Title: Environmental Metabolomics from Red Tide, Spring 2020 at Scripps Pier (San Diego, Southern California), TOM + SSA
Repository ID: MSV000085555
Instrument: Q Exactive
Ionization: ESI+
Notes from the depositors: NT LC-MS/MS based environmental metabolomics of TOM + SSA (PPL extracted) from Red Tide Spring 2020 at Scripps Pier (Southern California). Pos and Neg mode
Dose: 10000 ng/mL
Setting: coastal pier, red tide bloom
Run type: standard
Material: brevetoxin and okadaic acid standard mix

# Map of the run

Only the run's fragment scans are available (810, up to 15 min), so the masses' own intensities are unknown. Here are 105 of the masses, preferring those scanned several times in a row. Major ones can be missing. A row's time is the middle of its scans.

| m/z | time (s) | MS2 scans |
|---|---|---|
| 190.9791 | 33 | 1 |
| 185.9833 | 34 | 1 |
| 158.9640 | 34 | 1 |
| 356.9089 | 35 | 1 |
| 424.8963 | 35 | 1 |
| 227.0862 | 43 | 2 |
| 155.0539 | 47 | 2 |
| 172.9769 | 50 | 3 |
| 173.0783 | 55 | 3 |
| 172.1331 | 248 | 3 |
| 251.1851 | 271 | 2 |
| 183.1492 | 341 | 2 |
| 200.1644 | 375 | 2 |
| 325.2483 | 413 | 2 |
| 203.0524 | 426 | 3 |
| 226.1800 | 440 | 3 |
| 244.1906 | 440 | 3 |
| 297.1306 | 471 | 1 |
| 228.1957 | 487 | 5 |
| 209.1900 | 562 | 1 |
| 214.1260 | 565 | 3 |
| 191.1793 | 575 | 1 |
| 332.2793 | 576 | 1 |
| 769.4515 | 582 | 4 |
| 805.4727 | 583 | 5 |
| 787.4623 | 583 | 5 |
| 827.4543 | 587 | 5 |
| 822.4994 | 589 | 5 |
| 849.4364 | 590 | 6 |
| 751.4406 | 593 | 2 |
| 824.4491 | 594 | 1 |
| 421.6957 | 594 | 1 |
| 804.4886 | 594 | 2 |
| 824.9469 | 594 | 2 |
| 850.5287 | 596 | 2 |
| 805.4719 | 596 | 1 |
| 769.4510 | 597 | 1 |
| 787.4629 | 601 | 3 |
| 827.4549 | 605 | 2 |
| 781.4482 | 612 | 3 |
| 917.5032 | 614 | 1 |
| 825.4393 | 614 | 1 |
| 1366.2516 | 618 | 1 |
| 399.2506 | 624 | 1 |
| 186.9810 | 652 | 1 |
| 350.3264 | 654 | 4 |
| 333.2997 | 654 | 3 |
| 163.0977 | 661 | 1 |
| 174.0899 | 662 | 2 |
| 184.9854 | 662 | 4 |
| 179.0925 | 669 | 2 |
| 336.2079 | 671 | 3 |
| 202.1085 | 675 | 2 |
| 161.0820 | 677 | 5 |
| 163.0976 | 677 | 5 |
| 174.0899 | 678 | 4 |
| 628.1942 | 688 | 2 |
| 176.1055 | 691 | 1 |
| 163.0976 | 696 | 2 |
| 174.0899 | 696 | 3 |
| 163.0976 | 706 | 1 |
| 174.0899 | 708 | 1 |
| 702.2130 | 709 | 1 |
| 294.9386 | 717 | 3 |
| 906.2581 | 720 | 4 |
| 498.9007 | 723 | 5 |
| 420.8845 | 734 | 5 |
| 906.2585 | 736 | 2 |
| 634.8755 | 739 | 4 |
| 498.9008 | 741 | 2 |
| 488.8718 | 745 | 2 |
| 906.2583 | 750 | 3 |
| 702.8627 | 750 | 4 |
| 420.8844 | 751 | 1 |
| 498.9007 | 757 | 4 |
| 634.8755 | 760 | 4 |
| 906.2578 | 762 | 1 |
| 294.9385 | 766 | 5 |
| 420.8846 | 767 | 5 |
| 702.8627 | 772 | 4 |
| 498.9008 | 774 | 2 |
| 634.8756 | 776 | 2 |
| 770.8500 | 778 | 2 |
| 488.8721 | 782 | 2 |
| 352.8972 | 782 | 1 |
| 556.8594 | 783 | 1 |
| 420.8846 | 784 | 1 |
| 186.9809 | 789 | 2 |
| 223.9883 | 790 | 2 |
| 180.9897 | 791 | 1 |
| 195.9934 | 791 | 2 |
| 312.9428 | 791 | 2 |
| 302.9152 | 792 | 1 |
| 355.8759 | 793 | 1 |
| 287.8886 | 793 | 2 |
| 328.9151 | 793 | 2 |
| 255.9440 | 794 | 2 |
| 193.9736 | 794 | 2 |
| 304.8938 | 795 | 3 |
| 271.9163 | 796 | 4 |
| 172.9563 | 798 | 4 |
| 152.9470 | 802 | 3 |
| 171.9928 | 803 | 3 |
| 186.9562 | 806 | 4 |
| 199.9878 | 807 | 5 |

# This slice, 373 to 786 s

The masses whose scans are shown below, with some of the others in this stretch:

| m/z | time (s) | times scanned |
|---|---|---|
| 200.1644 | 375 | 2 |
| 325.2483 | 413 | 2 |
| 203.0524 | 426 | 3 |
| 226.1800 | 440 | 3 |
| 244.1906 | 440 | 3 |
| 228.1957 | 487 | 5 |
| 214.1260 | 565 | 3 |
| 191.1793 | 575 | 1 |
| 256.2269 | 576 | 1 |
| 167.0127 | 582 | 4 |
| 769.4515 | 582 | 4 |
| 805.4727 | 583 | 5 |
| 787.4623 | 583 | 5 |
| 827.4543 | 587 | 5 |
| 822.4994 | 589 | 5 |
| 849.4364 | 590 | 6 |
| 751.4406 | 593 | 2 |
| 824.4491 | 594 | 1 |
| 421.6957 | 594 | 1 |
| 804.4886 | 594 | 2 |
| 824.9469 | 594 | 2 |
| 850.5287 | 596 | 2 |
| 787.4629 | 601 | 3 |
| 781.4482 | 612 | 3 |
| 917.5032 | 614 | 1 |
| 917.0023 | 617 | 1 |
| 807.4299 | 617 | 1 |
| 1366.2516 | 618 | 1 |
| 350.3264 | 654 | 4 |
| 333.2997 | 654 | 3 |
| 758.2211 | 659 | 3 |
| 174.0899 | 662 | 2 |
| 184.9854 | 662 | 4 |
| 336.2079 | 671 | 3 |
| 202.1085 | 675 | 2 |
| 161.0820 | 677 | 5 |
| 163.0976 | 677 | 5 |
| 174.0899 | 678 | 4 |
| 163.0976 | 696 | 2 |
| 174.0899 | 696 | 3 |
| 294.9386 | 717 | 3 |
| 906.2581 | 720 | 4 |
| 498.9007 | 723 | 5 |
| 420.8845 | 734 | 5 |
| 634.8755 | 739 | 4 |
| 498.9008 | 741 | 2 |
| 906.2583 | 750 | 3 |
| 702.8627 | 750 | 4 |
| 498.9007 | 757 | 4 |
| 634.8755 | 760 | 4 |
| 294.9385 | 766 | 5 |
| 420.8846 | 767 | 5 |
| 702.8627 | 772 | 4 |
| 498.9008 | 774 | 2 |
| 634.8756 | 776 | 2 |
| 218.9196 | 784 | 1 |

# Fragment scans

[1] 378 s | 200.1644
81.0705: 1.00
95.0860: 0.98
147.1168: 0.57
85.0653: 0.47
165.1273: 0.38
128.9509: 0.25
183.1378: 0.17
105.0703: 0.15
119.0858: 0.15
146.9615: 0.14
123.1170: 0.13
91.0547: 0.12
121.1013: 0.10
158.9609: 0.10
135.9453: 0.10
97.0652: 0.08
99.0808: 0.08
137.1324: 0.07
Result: Composition C11H22NO2+; not identified further. Confidence 0.96.
Fragment ions: m/z 183.1378 C11H19O2+ (NH3 lost); m/z 165.1273 C11H17O+ (H2O + NH3 lost); m/z 147.1168 C11H15+ (2 H2O + NH3 lost); m/z 137.1324 C10H17+ (CH5NO2 lost); m/z 123.1170 C9H15+ (C2H7NO2 lost); m/z 121.1013 C9H13+; m/z 119.0858 C9H11+; m/z 105.0703 C8H9+; m/z 99.0808 C6H11O+; m/z 97.0652 C6H9O+; m/z 95.0860 C7H11+; m/z 91.0547 C7H7+; m/z 85.0653 C5H9O+; m/z 81.0705 C6H9+

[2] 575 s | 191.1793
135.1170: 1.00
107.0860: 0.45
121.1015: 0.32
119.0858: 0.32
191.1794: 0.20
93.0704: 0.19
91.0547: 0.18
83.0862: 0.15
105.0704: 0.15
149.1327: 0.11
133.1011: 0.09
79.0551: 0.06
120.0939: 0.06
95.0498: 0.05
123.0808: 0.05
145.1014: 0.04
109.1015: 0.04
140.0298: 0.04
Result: Composition C14H23+; not identified further. May be an in-source fragment. Confidence 1.00.
Fragment ions: m/z 191.1794 precursor; m/z 149.1327 C11H17+ (C3H6 lost); m/z 135.1170 C10H15+ (C4H8 lost); m/z 133.1011 C10H13+ (C4H10 lost); m/z 121.1015 C9H13+ (C5H10 lost); m/z 119.0858 C9H11+ (C5H12 lost); m/z 107.0860 C8H11+ (C6H12 lost); m/z 105.0704 C8H9+ (C6H14 lost); m/z 93.0704 C7H9+ (C7H14 lost); m/z 91.0547 C7H7+; m/z 83.0862 C6H11+; m/z 79.0551 C6H7+

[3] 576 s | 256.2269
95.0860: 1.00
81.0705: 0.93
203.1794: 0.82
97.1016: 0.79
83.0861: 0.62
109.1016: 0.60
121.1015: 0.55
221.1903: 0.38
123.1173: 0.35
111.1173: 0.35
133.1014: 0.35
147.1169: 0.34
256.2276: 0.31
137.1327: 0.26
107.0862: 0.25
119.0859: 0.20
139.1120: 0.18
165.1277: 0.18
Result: Composition C15H30NO2+; not identified further. Confidence 0.99.
Fragment ions: m/z 256.2276 precursor; m/z 221.1903 C15H25O+ (H2O + NH3 lost); m/z 203.1794 C15H23+ (2 H2O + NH3 lost); m/z 139.1120 C9H15O+; m/z 137.1327 C10H17+; m/z 133.1014 C10H13+; m/z 123.1173 C9H15+; m/z 121.1015 C9H13+; m/z 119.0859 C9H11+; m/z 111.1173 C8H15+; m/z 109.1016 C8H13+; m/z 107.0862 C8H11+; m/z 97.1016 C7H13+; m/z 95.0860 C7H11+; m/z 83.0861 C6H11+; m/z 81.0705 C6H9+

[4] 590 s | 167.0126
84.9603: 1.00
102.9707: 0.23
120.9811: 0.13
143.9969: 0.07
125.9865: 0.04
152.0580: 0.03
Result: Reads as inorganic or metal-containing ion. Confidence 0.80.

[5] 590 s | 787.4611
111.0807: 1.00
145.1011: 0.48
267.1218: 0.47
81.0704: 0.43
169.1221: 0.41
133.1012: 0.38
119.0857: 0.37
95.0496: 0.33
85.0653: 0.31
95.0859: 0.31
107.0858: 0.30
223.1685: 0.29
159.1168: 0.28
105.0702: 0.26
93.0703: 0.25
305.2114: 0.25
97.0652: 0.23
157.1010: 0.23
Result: Composition C44H67O12+; not identified further. Confidence 1.00. Likely class: Organooxygen compounds.
Fragment ions: m/z 305.2114 C19H29O3+; m/z 169.1221 C10H17O2+; m/z 159.1168 C12H15+; m/z 157.1010 C12H13+; m/z 145.1011 C11H13+; m/z 133.1012 C10H13+; m/z 119.0857 C9H11+; m/z 111.0807 C7H11O+; m/z 107.0858 C8H11+; m/z 105.0702 C8H9+; m/z 97.0652 C6H9O+; m/z 95.0859 C7H11+; m/z 95.0496 C6H7O+; m/z 93.0703 C7H9+; m/z 85.0653 C5H9O+; m/z 81.0704 C6H9+

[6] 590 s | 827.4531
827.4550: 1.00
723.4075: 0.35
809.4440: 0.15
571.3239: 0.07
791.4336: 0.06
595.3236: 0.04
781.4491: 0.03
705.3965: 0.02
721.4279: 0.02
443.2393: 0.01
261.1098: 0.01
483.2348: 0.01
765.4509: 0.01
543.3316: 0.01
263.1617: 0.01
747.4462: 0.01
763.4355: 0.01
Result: Okadaic acid, C44H68O13, [M+Na]+, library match (level 2). SMILES C=C1C(O)C2OC3(CCC(C=CC(C)C4CC(C)=CC5(OC(CC(C)(O)C(=O)O)CCC5O)O4)O3)CCC2OC1C(O)CC(C)C1OC2(CCCCO2)CCC1C. Compound class: Organooxygen compounds.
Fragment ions: m/z 827.4550 precursor; m/z 809.4440 C44H66NaO12+ (H2O lost); m/z 781.4491 C43H66NaO11+ (CH2O2 lost); m/z 747.4462 C43H64NaO9+ (CH4O4 lost); m/z 723.4075 C40H60NaO10+; m/z 721.4279 C41H62NaO9+; m/z 705.3965 C40H58NaO9+; m/z 595.3236 C33H48NaO8+; m/z 571.3239 C31H48NaO8+; m/z 483.2348 C26H36NaO7+; m/z 443.2393 C33H31O+; m/z 263.1617 C14H24NaO3+; m/z 261.1098 C13H18NaO4+

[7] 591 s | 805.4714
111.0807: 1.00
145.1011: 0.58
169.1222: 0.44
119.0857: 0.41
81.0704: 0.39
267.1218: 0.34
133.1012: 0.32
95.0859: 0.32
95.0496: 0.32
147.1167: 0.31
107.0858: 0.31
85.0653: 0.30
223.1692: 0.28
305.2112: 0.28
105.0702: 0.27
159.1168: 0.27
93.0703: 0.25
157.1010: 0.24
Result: Elutes with scan 6, and together they fit one molecule, C44H68O13, as [M+Na]+ there and [M+H]+ here. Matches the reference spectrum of Okadaic acid. Formula C44H68O13, ion [M+H]+, structure C=C1C(O)C2OC3(CCC(C=CC(C)C4CC(C)=CC5(OC(CC(C)(O)C(=O)O)CCC5O)O4)O3)CCC2OC1C(O)CC(C)C1OC2(CCCCO2)CCC1C. Compound class: Organic oxygen compounds / Organooxygen compounds.
Fragment ions: m/z 305.2112 C19H29O3+; m/z 223.1692 C14H23O2+; m/z 169.1222 C10H17O2+ (piece *C1OC2(CCCCO2)CCC1C); m/z 159.1168 C12H15+; m/z 157.1010 C12H13+; m/z 147.1167 C11H15+; m/z 145.1011 C11H13+; m/z 133.1012 C10H13+; m/z 119.0857 C9H11+; m/z 111.0807 C7H11O+; m/z 107.0858 C8H11+; m/z 105.0702 C8H9+; m/z 95.0859 C7H11+; m/z 95.0496 C6H7O+; m/z 93.0703 C7H9+; m/z 85.0653 C5H9O+; m/z 81.0704 C6H9+

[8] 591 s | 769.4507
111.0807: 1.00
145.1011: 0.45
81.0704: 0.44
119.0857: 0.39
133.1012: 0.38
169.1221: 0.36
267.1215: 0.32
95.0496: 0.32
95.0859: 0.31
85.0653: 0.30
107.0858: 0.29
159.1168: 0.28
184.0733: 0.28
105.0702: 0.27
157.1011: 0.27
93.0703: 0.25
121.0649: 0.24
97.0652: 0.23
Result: Composition C44H65O11+; not identified further. Confidence 0.96. Likely class: Organooxygen compounds.
Fragment ions: m/z 169.1221 C10H17O2+; m/z 159.1168 C12H15+; m/z 157.1011 C12H13+; m/z 145.1011 C11H13+; m/z 133.1012 C10H13+; m/z 121.0649 C8H9O+; m/z 119.0857 C9H11+; m/z 111.0807 C7H11O+; m/z 107.0858 C8H11+; m/z 105.0702 C8H9+; m/z 97.0652 C6H9O+; m/z 95.0859 C7H11+; m/z 95.0496 C6H7O+; m/z 93.0703 C7H9+; m/z 85.0653 C5H9O+; m/z 81.0704 C6H9+

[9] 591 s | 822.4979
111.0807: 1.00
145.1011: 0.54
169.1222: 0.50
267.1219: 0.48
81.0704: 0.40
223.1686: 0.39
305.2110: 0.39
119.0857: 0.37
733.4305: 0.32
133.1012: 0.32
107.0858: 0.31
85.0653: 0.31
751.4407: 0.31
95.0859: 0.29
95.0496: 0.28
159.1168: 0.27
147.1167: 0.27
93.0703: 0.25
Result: Comes out with scan 6, and the two masses fit one molecule, C44H68O13, as [M+Na]+ there and [M+NH4]+ here. [M+NH4]+, C44H68O13, C=C1C(O)C2OC3(CCC(C=CC(C)C4CC(C)=CC5(OC(CC(C)(O)C(=O)O)CCC5O)O4)O3)CCC2OC1C(O)CC(C)C1OC2(CCCCO2)CCC1C, Okadaic acid [level 2]. Compound class: Organic oxygen compounds > Organooxygen compounds.
Fragment ions: m/z 751.4407 C44H63O10+; m/z 733.4305 C44H61O9+; m/z 305.2110 C19H29O3+; m/z 169.1222 C10H17O2+ (piece *C1OC2(CCCCO2)CCC1C); m/z 159.1168 C12H15+; m/z 147.1167 C11H15+; m/z 145.1011 C11H13+; m/z 133.1012 C10H13+; m/z 119.0857 C9H11+; m/z 111.0807 C7H11O+; m/z 107.0858 C8H11+; m/z 95.0859 C7H11+; m/z 95.0496 C6H7O+; m/z 93.0703 C7H9+; m/z 85.0653 C5H9O+; m/z 81.0704 C6H9+

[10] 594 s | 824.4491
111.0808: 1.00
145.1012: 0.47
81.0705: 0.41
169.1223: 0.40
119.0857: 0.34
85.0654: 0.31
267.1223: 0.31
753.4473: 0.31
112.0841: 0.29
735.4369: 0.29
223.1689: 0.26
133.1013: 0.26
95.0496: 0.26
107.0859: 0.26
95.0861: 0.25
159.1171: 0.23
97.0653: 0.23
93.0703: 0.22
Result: Fragments with one fitting formula: 169.1223 C10H17O2+, 159.1171 C12H15+, 145.1012 C11H13+, 133.1013 C10H13+, 119.0857 C9H11+, 111.0808 C7H11O+, 107.0859 C8H11+, 97.0653 C6H9O+, 95.0861 C7H11+, 95.0496 C6H7O+, 93.0703 C7H9+, 85.0654 C5H9O+, 81.0705 C6H9+.

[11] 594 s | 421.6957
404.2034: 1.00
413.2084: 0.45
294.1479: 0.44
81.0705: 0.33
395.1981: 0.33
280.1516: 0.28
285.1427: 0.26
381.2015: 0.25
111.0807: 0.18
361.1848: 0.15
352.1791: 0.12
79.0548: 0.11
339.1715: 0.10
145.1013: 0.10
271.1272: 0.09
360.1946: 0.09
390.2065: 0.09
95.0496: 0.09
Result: Fragments with one fitting formula: 145.1013 C11H13+, 111.0807 C7H11O+, 95.0496 C6H7O+, 81.0705 C6H9+, 79.0548 C6H7+.

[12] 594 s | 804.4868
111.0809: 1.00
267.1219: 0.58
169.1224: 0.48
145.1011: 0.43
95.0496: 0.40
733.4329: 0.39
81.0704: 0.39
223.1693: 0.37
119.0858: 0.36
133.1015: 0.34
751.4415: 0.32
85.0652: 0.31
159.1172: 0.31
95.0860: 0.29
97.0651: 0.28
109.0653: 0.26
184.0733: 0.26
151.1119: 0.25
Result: Likely formula C44H66O12 ([M+NH4]+, ion C44H70NO12+). Confidence 0.97. Likely class: Organooxygen compounds.
Fragment ions: m/z 751.4415 C44H63O10+ (2 H2O + NH3 lost); m/z 733.4329 C44H61O9+; m/z 223.1693 C14H23O2+; m/z 169.1224 C10H17O2+; m/z 159.1172 C12H15+; m/z 151.1119 C10H15O+; m/z 145.1011 C11H13+; m/z 133.1015 C10H13+; m/z 119.0858 C9H11+; m/z 111.0809 C7H11O+; m/z 109.0653 C7H9O+; m/z 97.0651 C6H9O+; m/z 95.0860 C7H11+; m/z 95.0496 C6H7O+; m/z 85.0652 C5H9O+; m/z 81.0704 C6H9+
Candidates for C44H66O12 [M+NH4]+, with the chance of each: C=C1C(O)C2OC3(CCC(C=CC(C)C4CC(C)=CC5(C=CCC(CC(C)(O)C(=O)O)O5)O4)O3)CCC2OC1C(O)CC(C)C1OC2(CCCCO2)CCC1C (in silico), p=5%; C=C1C(O)C2OC3(CCC(C=CC(C)C4CC(C)=CC5(OC(CC(C)C(=O)O)CCC5=O)O4)O3)CCC2OC1C(O)CC(C)C1OC2(CCCCO2)CCC1C (in silico), p=5%; other, p=90%

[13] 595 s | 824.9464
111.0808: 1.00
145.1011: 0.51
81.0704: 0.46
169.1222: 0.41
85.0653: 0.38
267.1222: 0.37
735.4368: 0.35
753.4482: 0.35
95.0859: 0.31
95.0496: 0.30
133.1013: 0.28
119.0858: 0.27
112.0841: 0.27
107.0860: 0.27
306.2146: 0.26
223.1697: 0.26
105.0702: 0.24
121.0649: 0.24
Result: Fragments with one fitting formula: 169.1222 C10H17O2+, 145.1011 C11H13+, 133.1013 C10H13+, 121.0649 C8H9O+, 119.0858 C9H11+, 111.0808 C7H11O+, 107.0860 C8H11+, 105.0702 C8H9+, 95.0859 C7H11+, 95.0496 C6H7O+, 85.0653 C5H9O+, 81.0704 C6H9+.

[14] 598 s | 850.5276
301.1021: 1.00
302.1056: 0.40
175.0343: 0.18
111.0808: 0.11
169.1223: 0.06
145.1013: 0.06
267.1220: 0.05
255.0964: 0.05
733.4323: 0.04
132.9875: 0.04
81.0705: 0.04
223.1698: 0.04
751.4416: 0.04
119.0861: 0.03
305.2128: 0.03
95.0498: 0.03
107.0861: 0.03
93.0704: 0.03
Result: Fragments with one fitting formula: 169.1223 C10H17O2+, 145.1013 C11H13+, 111.0808 C7H11O+.

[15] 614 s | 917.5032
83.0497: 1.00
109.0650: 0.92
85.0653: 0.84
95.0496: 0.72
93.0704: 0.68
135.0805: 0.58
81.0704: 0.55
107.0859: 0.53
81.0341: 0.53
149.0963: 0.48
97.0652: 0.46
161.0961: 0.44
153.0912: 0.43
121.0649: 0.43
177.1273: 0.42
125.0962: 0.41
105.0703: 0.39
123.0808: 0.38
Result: Fragments with one fitting formula: 149.0963 C10H13O+, 135.0805 C9H11O+, 125.0962 C8H13O+, 123.0808 C8H11O+, 121.0649 C8H9O+, 109.0650 C7H9O+, 107.0859 C8H11+, 105.0703 C8H9+, 97.0652 C6H9O+, 95.0496 C6H7O+, 93.0704 C7H9+, 85.0653 C5H9O+, 83.0497 C5H7O+, 81.0704 C6H9+, 81.0341 C5H5O+.

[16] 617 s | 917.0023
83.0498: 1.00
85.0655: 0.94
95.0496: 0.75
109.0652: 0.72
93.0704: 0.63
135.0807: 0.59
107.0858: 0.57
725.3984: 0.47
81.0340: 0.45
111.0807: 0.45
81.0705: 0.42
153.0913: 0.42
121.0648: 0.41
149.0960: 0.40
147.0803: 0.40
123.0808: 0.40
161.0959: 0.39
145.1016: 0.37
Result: Fragments with one fitting formula: 161.0959 C11H13O+, 153.0913 C9H13O2+, 149.0960 C10H13O+, 147.0803 C10H11O+, 145.1016 C11H13+, 135.0807 C9H11O+, 123.0808 C8H11O+, 121.0648 C8H9O+, 111.0807 C7H11O+, 109.0652 C7H9O+, 107.0858 C8H11+, 95.0496 C6H7O+, 93.0704 C7H9+, 85.0655 C5H9O+, 83.0498 C5H7O+, 81.0705 C6H9+, 81.0340 C5H5O+.

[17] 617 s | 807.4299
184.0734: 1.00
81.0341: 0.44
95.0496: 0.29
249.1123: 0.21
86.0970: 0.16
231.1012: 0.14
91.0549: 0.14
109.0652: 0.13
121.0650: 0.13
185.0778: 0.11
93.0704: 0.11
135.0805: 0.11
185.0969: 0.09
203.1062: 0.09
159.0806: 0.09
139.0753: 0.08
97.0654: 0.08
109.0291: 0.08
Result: Fragments with one fitting formula: 135.0805 C9H11O+, 121.0650 C8H9O+, 109.0652 C7H9O+, 109.0291 C6H5O2+, 97.0654 C6H9O+, 95.0496 C6H7O+, 93.0704 C7H9+, 91.0549 C7H7+, 86.0970 C5H12N+, 81.0341 C5H5O+.

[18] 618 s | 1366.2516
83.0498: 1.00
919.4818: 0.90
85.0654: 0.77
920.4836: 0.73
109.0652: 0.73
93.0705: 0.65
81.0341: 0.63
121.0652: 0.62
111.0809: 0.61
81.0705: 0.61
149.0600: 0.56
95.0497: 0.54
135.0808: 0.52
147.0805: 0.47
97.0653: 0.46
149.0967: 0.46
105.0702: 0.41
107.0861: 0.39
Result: Fragments with one fitting formula: 149.0967 C10H13O+, 135.0808 C9H11O+, 121.0652 C8H9O+, 111.0809 C7H11O+, 109.0652 C7H9O+, 107.0861 C8H11+, 105.0702 C8H9+, 97.0653 C6H9O+, 95.0497 C6H7O+, 93.0705 C7H9+, 85.0654 C5H9O+, 83.0498 C5H7O+, 81.0705 C6H9+, 81.0341 C5H5O+.

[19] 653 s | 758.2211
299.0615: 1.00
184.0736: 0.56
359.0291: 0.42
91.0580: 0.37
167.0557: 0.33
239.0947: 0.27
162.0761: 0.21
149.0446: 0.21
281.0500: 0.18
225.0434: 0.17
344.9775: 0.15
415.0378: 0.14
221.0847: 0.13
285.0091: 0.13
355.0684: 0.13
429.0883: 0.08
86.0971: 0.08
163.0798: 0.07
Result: Fragments with one fitting formula: 149.0446 C5H9O5+, 86.0971 C5H12N+.

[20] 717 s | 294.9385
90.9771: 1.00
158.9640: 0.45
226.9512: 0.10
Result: Reads as salt cluster ion. Confidence 0.80.

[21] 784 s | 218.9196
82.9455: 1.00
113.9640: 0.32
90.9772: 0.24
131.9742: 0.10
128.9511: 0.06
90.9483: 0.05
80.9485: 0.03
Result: Ion formula probably C3HCl2F3NaO2+. Confidence 0.58.
Fragment ions: m/z 82.9455 CHCl2+
Candidates for C3HCl2F3O2 [M+Na]+, with the chance of each: dichloromethyl 2,2,2-trifluoroacetate, O=C(OC(Cl)Cl)C(F)(F)F, p=19%; other, p=81%

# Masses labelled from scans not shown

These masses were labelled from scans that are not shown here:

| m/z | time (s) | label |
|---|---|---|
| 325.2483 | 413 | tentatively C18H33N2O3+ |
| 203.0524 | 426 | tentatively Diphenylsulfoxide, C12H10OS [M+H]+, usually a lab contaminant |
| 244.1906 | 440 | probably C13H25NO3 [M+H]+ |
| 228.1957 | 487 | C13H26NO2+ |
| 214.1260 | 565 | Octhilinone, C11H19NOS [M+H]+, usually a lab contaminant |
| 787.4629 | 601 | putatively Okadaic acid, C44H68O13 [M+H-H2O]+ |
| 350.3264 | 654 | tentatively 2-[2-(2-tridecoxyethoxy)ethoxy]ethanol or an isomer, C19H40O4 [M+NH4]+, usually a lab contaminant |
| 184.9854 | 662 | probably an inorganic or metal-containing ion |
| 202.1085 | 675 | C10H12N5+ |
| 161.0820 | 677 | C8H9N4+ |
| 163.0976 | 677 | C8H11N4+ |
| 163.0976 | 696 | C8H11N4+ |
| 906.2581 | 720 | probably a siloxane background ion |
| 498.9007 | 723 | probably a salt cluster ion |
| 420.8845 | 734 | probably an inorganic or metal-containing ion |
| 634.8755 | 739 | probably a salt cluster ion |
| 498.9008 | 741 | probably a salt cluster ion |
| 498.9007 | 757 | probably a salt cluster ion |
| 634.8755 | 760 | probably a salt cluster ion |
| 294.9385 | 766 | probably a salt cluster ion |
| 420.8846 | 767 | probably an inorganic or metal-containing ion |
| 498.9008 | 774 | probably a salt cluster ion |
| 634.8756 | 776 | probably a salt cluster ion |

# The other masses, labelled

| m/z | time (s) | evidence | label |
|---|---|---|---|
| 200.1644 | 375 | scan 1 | C11H22NO2+ |
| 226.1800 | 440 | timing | probably [M+H-H2O]+ of the molecule that gives 244.1906 (C13H25NO3) |
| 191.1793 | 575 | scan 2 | C14H23+ |
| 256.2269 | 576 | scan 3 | C15H30NO2+ |
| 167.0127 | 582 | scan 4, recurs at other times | probably an inorganic or metal-containing ion (perhaps background, or a peak's tail) |
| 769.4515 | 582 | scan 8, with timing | probably [M+H-2H2O]+ of the molecule that gives 805.4727 (putatively Okadaic acid) |
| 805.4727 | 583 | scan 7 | putatively Okadaic acid, C44H68O13 [M+H]+ |
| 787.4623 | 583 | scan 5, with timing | probably [M+H-H2O]+ of the molecule that gives 805.4727 (putatively Okadaic acid) |
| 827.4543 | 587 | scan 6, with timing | probably [M+Na]+ of the molecule that gives 805.4727 (putatively Okadaic acid) |
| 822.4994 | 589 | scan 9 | putatively Okadaic acid, C44H68O13 [M+NH4]+ |
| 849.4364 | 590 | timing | probably [M+2Na-H]+ of the molecule that gives 822.4994 (putatively Okadaic acid) |
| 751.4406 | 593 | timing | probably [M+H-2H2O]+ of the molecule that gives 804.4886 (C44H66O12) |
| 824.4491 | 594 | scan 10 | unlabelled |
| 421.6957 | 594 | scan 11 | unlabelled |
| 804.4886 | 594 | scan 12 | probably C44H66O12 [M+NH4]+ |
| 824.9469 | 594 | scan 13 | unlabelled |
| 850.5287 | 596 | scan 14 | unlabelled |
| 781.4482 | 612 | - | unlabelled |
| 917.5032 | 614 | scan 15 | unlabelled |
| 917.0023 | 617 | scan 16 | unlabelled |
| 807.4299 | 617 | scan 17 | unlabelled |
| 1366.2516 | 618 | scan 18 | unlabelled |
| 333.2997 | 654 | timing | probably [M+H]+ of the molecule that gives 350.3264 (tentatively 2-[2-(2-tridecoxyethoxy)ethoxy]ethanol or an isomer), usually a lab contaminant |
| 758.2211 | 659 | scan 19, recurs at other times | unlabelled (perhaps background, or a peak's tail) |
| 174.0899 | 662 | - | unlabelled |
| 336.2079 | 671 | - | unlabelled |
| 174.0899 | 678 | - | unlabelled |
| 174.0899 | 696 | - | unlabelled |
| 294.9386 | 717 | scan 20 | probably a salt cluster ion |
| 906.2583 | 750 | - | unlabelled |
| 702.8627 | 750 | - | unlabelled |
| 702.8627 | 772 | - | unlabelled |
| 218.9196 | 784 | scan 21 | tentatively C3HCl2F3NaO2+ |

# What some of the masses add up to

- At 440 s, 2 masses probably come from one molecule, C13H25NO3: 244.1906 [M+H]+ and 226.1800 [M+H-H2O]+.
- At 583 s, 4 masses probably come from one molecule, putatively Okadaic acid (C44H68O13): 805.4727 [M+H]+, 827.4543 [M+Na]+, 787.4623 [M+H-H2O]+ and 769.4515 [M+H-2H2O]+.
- At 589 s, 2 masses probably come from one molecule, putatively Okadaic acid (C44H68O13): 822.4994 [M+NH4]+ and 849.4364 [M+2Na-H]+.
- At 594 s, 2 masses probably come from one molecule, C44H66O12: 804.4886 [M+NH4]+ and 751.4406 [M+H-2H2O]+.
- At 654 s, 2 masses probably come from one molecule, tentatively 2-[2-(2-tridecoxyethoxy)ethoxy]ethanol or an isomer (C19H40O4), usually a lab contaminant: 350.3264 [M+NH4]+ and 333.2997 [M+H]+.